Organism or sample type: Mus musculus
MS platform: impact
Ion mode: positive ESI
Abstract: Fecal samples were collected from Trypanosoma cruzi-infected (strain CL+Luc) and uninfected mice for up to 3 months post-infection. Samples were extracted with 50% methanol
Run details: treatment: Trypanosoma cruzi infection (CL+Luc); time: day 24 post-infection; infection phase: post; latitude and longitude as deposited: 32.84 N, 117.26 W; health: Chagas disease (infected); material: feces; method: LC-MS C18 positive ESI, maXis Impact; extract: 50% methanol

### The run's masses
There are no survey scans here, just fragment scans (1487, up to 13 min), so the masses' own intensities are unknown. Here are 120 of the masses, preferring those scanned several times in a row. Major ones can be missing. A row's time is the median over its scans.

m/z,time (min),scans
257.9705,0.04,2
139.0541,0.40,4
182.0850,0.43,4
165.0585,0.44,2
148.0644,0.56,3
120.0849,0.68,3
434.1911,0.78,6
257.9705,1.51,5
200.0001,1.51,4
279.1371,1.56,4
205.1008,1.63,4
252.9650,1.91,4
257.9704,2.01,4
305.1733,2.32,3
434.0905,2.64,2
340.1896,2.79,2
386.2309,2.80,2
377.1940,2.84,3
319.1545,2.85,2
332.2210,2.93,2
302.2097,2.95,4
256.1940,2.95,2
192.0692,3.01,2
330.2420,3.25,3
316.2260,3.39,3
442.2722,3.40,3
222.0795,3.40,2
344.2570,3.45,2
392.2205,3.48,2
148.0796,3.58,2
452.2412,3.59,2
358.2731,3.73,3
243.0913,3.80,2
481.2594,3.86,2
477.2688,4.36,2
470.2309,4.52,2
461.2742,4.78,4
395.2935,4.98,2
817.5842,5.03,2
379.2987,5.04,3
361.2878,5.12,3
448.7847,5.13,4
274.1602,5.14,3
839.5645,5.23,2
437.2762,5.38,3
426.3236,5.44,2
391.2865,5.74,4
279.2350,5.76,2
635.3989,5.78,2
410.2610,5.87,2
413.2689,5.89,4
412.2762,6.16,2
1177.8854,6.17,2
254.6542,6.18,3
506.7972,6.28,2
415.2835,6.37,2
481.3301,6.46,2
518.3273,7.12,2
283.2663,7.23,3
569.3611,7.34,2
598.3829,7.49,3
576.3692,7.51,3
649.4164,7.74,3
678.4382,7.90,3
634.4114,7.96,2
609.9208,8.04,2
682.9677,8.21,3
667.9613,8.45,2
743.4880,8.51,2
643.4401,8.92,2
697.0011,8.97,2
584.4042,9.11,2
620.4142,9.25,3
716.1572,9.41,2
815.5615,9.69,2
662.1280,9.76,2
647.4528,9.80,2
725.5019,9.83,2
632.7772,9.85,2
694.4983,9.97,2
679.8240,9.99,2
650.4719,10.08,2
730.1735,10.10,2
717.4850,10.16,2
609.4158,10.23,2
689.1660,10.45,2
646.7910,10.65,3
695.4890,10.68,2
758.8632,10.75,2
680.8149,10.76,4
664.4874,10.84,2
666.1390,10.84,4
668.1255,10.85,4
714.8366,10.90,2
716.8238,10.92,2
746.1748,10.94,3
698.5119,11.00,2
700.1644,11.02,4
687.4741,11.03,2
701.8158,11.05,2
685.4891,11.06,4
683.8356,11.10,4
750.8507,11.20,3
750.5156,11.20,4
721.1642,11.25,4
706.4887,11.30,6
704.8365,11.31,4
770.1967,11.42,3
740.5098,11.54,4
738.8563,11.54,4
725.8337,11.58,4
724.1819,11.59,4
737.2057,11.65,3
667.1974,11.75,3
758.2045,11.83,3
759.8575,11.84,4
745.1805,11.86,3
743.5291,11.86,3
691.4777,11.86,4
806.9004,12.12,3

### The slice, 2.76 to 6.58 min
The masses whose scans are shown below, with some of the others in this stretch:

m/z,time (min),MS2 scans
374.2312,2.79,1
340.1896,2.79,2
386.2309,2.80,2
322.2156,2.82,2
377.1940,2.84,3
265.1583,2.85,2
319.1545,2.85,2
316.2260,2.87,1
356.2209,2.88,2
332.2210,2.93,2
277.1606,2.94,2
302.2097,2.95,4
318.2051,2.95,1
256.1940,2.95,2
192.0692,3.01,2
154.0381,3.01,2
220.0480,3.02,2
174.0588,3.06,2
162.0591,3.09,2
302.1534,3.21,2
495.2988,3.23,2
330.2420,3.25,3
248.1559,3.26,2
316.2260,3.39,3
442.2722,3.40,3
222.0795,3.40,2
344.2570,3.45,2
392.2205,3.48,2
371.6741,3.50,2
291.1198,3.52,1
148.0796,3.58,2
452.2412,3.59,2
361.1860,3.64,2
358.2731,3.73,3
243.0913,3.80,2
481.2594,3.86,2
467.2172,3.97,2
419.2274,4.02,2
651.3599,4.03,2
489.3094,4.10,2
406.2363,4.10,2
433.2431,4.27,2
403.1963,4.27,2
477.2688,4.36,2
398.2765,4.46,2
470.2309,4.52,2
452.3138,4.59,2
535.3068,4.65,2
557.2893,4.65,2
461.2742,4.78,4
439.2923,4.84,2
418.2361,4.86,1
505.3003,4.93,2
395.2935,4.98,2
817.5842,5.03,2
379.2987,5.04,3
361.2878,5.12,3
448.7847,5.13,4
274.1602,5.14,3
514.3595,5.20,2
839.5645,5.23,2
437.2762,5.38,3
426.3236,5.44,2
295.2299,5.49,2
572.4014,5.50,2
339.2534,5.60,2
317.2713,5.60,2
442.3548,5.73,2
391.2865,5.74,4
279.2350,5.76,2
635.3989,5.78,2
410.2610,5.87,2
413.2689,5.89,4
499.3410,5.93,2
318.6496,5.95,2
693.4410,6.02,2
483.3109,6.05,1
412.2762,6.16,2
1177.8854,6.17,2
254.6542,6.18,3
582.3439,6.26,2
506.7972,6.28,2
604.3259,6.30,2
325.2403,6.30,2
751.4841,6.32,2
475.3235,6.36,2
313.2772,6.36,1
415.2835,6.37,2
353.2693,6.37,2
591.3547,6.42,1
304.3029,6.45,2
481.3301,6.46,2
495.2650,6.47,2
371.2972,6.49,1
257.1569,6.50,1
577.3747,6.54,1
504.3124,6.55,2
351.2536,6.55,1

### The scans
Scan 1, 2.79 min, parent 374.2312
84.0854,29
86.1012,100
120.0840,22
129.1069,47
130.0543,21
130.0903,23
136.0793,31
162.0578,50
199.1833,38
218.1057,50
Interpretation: Ion formula probably C17H32N3O6+. Some main peaks are unassigned, so the spectrum may be mixed.

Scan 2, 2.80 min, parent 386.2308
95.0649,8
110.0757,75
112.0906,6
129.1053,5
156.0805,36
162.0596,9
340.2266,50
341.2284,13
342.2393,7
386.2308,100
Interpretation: Ion formula probably C18H32N3O6+. A better scan would help confirm this.

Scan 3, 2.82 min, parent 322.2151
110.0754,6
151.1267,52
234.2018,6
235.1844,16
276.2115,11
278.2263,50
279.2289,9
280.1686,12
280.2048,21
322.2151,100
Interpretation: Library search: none. Formula: undetermined. Losses from the precursor: C2H2O to 280.2048, C3H6 to 280.1686, CO2 to 278.2263.

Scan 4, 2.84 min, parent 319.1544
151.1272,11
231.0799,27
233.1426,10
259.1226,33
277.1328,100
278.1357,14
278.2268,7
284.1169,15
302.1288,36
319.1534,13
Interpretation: Ion formula probably C14H19N6O3+. A better scan would help confirm this.

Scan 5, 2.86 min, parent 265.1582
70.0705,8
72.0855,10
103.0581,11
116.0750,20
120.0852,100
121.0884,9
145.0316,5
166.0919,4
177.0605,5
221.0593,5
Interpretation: Ion C14H21N2O3+, likely [M+H]+ of C14H20N2O3; structure open. Some main peaks are unassigned, so the spectrum may be mixed.

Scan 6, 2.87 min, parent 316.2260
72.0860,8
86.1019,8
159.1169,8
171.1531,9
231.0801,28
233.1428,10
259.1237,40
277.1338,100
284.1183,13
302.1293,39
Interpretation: Ion formula probably C15H30N3O4+. A better scan would help confirm this. Some main peaks are unassigned, so the spectrum may be mixed.

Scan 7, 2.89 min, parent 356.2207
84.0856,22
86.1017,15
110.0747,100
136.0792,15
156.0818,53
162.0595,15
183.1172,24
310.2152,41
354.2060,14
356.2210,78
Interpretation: The ion is C17H30N3O5+. A better scan would help confirm this.

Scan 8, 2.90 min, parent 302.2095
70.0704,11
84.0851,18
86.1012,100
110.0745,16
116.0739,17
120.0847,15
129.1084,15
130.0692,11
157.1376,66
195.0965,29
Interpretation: Ion formula probably C14H28N3O4+. A better scan would help confirm this. Some main peaks are unassigned, so the spectrum may be mixed.

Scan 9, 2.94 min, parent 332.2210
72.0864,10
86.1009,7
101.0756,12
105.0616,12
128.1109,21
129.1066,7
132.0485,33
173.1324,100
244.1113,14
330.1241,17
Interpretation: Ion C15H30N3O5+, likely [M+H]+ of C15H29N3O5; structure open. Some main peaks are unassigned, so the spectrum may be mixed.

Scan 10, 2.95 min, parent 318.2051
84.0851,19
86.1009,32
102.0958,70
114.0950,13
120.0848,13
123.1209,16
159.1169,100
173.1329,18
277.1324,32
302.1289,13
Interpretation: Ion formula probably C14H28N3O5+. A better scan would help confirm this. Some main peaks are unassigned, so the spectrum may be mixed.

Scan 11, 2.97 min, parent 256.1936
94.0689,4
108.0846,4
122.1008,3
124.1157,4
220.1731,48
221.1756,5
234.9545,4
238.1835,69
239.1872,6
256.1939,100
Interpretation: The ion is C14H26NO3+. A better scan would help confirm this.

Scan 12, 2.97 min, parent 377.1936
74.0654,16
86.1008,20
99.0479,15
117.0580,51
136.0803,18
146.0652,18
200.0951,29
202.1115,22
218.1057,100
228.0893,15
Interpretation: The ion is C16H29N2O8+. A better scan would help confirm this.

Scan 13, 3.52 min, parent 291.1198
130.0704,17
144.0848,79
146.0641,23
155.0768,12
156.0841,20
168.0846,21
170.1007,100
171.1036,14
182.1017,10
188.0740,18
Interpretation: Ion C15H19N2O2S+, likely [M+H]+ of C15H18N2O2S; structure open.
Chance of each structure for C15H18N2O2S [M+H]+: CSCCC1NC(C(=O)O)Cc2c1[nH]c1ccccc21 (in silico) (0.18) | other (0.82)
Assigned peaks: 188.0740 = C8H14NO2S+ | 182.1017 = C10H16NS+ | 170.1007 = C9H16NS+ | 168.0846 = C9H14NS+ | 156.0841 = C8H14NS+ | 146.0641 = C6H12NOS+ | 144.0848 = C7H14NS+

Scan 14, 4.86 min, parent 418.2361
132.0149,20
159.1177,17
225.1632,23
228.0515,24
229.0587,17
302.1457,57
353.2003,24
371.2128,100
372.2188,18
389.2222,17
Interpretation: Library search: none. Formula: undetermined.

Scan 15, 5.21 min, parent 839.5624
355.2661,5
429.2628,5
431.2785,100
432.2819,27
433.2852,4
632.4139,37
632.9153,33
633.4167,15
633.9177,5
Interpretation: The ion is C48H80NaO10+. A better scan would help confirm this.
Assigned peaks: 355.2661 = C24H35O2+

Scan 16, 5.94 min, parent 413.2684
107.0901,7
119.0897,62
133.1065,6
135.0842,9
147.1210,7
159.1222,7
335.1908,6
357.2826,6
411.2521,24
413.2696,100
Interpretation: Ion C24H38NaO4+, likely [M+Na]+ of C24H38O4; structure open.

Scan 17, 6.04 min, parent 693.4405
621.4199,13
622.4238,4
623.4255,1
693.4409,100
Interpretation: Ion C33H66NaO13+, likely [M+Na]+ of C33H66O13; structure open. This ion alone may not settle the call.
Assigned peaks: 693.4409 = precursor | 621.4199 = C30H62NaO11+ (loss of C3H4O2)

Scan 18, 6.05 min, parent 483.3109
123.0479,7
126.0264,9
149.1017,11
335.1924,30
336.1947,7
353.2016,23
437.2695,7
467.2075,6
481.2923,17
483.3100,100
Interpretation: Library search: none. Formula: undetermined. Losses from the precursor: C2H6O to 437.2695.

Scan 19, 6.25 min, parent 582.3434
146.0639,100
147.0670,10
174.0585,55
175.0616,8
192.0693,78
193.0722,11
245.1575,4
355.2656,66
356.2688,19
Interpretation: The ion is C34H48NO7+. A better scan would help confirm this. Some main peaks are unassigned, so the spectrum may be mixed.

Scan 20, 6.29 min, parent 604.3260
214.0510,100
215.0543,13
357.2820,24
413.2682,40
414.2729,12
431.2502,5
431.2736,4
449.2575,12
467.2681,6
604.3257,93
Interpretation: Ion formula probably C34H47NNaO7+.
Chance of each structure for C34H47NO7 [M+Na]+: CC(CCC(=O)O)C1CCC2C3C(O)CC4CC(OC(=O)CC5C(=O)Nc6ccccc65)CCC4(C)C3CC(O)C12C (in silico) (0.23) | other (0.77)
Assigned peaks: 604.3257 = precursor | 449.2575 = C25H37O7+ | 413.2682 = C24H38NaO4+ | 357.2820 = C24H37O2+ | 214.0510 = C12H8NO3+

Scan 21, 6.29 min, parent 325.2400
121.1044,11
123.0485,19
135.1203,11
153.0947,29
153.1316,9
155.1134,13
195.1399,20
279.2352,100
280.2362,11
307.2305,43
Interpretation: Ion formula probably C19H33O4+.
Assigned peaks: 307.2305 = C19H31O3+ (loss of H2O) | 279.2352 = C18H31O2+ (loss of CH2O2) | 195.1399 = C12H19O2+

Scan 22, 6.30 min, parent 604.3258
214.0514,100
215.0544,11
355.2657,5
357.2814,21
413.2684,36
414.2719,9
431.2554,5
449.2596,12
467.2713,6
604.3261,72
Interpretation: Ion formula probably C34H47NNaO7+.
Chance of each structure for C34H47NO7 [M+Na]+: CC(CCC(=O)O)C1CCC2C3C(O)CC4CC(OC(=O)CC5C(=O)Nc6ccccc65)CCC4(C)C3CC(O)C12C (in silico) (0.23) | other (0.77)
Assigned peaks: 604.3261 = precursor | 449.2596 = C28H35NO4+• | 431.2554 = C27H36NaO3+ | 357.2814 = C24H37O2+ | 355.2657 = C24H35O2+ | 214.0514 = C12H8NO3+

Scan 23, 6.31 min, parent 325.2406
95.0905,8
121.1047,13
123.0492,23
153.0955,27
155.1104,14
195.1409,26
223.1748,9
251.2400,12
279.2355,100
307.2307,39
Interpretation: Ion formula probably C19H33O4+.

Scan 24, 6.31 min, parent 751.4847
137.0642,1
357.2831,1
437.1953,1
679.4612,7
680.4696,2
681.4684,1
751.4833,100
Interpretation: Ion formula probably C36H72NaO14+. This ion alone may not settle the call.
Assigned peaks: 751.4833 = precursor | 679.4612 = C33H68NaO12+ (loss of C3H4O2) | 357.2831 = C24H37O2+

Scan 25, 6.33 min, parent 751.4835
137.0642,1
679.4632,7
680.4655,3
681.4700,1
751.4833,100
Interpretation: Ion formula probably C36H72NaO14+. This ion alone may not settle the call.

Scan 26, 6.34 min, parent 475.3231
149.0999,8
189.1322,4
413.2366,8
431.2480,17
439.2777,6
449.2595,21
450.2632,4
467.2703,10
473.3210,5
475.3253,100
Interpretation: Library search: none. Formula: undetermined.

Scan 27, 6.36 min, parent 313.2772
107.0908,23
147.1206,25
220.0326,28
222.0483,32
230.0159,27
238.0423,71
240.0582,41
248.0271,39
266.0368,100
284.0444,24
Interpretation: Ion formula probably C19H37O3+. The call may need more than this one scan. Some main peaks are unassigned, so the spectrum may be mixed.

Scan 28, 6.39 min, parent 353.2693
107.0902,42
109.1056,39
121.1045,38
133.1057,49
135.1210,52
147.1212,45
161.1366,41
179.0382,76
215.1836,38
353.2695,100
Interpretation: Ion formula probably C21H37O4+. A better scan would help confirm this. Some main peaks are unassigned, so the spectrum may be mixed.

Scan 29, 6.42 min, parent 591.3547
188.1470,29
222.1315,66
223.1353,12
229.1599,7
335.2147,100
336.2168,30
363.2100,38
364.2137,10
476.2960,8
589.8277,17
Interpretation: Ion formula probably C34H47N4O5+.

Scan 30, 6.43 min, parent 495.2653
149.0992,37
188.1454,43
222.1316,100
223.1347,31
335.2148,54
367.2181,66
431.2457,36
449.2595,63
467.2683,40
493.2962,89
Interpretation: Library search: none. Formula: undetermined. Losses from the precursor: CH2O2 to 449.2595.

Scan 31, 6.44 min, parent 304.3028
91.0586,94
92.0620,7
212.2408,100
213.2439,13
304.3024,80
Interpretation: The ion is C21H38N+. A better scan would help confirm this. Some main peaks are unassigned, so the spectrum may be mixed.

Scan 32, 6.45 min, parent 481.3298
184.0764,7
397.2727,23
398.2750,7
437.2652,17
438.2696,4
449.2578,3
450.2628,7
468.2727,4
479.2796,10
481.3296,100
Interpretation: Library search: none. Formula: undetermined.

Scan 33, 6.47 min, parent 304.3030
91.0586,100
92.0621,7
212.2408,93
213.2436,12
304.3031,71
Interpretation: The ion is C21H38N+. A better scan would help confirm this. Some main peaks are unassigned, so the spectrum may be mixed.

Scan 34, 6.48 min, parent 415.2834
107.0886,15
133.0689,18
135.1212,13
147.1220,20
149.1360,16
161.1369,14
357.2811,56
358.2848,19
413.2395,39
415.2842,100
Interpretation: The ion is C24H40NaO4+. A better scan would help confirm this. Some main peaks are unassigned, so the spectrum may be mixed.

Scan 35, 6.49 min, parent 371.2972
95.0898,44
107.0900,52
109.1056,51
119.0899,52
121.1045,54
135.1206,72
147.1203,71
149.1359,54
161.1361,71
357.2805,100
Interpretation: The ion is C25H39O2+. A better scan would help confirm this. Some main peaks are unassigned, so the spectrum may be mixed.

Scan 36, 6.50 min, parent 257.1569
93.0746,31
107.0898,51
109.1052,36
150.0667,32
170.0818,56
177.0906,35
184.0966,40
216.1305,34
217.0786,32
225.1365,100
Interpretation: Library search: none. Formula: undetermined.

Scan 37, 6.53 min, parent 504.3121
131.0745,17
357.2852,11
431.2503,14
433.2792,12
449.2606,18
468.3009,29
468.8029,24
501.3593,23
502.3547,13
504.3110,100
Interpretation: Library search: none. Formula: undetermined.

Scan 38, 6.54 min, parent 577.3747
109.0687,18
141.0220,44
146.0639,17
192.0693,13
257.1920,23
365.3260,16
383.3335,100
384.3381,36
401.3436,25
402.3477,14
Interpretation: Ion C33H53O8+, likely [M+H]+ of C33H52O8; structure open.

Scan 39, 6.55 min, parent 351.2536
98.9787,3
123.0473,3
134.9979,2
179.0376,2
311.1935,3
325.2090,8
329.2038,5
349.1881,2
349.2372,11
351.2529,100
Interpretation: Ion formula probably C19H36NaO4+. This ion alone may not settle the call.

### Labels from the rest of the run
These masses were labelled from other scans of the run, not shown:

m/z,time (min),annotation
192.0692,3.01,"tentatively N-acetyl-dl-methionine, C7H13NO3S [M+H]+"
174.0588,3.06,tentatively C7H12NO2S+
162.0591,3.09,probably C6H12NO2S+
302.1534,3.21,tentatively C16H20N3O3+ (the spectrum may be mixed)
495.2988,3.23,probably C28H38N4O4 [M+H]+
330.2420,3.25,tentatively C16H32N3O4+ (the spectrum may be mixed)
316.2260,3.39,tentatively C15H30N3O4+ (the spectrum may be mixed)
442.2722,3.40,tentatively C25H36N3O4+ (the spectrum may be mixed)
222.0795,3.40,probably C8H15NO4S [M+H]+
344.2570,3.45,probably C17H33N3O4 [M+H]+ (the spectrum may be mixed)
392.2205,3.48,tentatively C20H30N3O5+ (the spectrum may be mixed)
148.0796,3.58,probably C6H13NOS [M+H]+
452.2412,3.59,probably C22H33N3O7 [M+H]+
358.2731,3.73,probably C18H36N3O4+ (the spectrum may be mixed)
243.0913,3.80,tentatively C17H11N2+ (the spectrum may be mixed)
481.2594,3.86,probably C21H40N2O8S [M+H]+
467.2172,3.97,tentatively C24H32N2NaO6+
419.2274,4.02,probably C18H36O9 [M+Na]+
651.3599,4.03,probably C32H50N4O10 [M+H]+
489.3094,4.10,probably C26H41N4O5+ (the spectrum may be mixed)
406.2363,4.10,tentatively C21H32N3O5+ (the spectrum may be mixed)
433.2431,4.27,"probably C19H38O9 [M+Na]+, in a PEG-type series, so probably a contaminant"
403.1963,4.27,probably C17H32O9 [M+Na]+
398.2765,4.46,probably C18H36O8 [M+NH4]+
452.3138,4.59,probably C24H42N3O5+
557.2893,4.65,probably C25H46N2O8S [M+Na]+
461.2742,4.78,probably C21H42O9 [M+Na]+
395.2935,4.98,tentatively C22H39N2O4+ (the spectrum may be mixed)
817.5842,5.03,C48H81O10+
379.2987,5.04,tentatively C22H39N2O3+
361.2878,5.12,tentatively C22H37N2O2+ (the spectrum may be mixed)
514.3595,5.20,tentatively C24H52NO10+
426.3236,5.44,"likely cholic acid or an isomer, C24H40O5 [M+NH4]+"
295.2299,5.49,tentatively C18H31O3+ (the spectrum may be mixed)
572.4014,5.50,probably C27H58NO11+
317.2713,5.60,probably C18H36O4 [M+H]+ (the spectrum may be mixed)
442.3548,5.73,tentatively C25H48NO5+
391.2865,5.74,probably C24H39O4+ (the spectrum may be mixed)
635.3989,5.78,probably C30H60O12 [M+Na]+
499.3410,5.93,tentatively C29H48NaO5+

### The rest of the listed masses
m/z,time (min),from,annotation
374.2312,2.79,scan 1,tentatively C17H32N3O6+ (the spectrum may be mixed)
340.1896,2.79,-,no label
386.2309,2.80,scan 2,tentatively C18H32N3O6+
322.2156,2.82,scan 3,no label
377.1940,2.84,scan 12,probably C16H29N2O8+
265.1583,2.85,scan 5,probably C14H20N2O3 [M+H]+ (the spectrum may be mixed)
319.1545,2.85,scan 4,tentatively C14H19N6O3+
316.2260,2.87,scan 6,tentatively C15H30N3O4+ (the spectrum may be mixed)
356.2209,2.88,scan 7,probably C17H30N3O5+
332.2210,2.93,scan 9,probably C15H29N3O5 [M+H]+ (the spectrum may be mixed)
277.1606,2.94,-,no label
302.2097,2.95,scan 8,tentatively C14H28N3O4+ (the spectrum may be mixed)
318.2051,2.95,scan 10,tentatively C14H28N3O5+ (the spectrum may be mixed)
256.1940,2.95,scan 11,probably C14H26NO3+
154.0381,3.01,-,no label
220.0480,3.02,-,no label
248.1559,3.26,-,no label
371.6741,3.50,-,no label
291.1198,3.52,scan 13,probably C15H18N2O2S [M+H]+
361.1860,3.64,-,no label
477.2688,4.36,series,"probably an ethoxylated polymer, in a series 44.026 Da apart in neutral mass"
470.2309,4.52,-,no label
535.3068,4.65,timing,probably [M+H]+ of the molecule that gives 557.2893 (C25H46N2O8S)
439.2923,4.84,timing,probably [M+H]+ of the molecule that gives 461.2742 (C21H42O9)
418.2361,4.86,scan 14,no label
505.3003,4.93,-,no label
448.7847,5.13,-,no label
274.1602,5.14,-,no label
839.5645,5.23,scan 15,probably C48H80NaO10+
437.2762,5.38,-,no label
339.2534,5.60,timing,probably [M+Na]+ of the molecule that gives 317.2713 (C18H36O4)
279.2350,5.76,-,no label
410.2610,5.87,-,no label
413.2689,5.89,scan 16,probably C24H38O4 [M+Na]+
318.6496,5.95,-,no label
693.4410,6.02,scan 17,probably C33H66O13 [M+Na]+
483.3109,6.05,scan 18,no label
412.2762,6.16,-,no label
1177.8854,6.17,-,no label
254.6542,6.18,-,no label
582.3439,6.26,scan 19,probably C34H48NO7+ (the spectrum may be mixed)
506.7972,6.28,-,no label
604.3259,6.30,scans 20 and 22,tentatively C34H47NNaO7+
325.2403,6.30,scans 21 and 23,tentatively C19H33O4+
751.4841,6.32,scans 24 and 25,tentatively C36H72NaO14+
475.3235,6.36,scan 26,no label
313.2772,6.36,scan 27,tentatively C19H37O3+ (the spectrum may be mixed)
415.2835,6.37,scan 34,probably C24H40NaO4+ (the spectrum may be mixed)
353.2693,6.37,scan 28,tentatively C21H37O4+ (the spectrum may be mixed)
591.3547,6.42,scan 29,tentatively C34H47N4O5+
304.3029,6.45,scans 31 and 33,probably C21H38N+ (the spectrum may be mixed)
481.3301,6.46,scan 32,no label
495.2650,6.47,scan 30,no label
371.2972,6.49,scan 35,probably C25H39O2+ (the spectrum may be mixed)
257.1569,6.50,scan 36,no label
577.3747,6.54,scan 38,probably C33H52O8 [M+H]+
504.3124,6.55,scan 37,no label
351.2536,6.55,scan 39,tentatively C19H36NaO4+

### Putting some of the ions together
- At 4.65 min, 2 masses probably come from one molecule, C25H46N2O8S: 557.2893 [M+Na]+ and 535.3068 [M+H]+.
- At 4.78 min, 2 masses probably come from one molecule, C21H42O9: 461.2742 [M+Na]+ and 439.2923 [M+H]+.
- At 5.60 min, 2 masses probably come from one molecule, C18H36O4: 317.2713 [M+H]+ and 339.2534 [M+Na]+.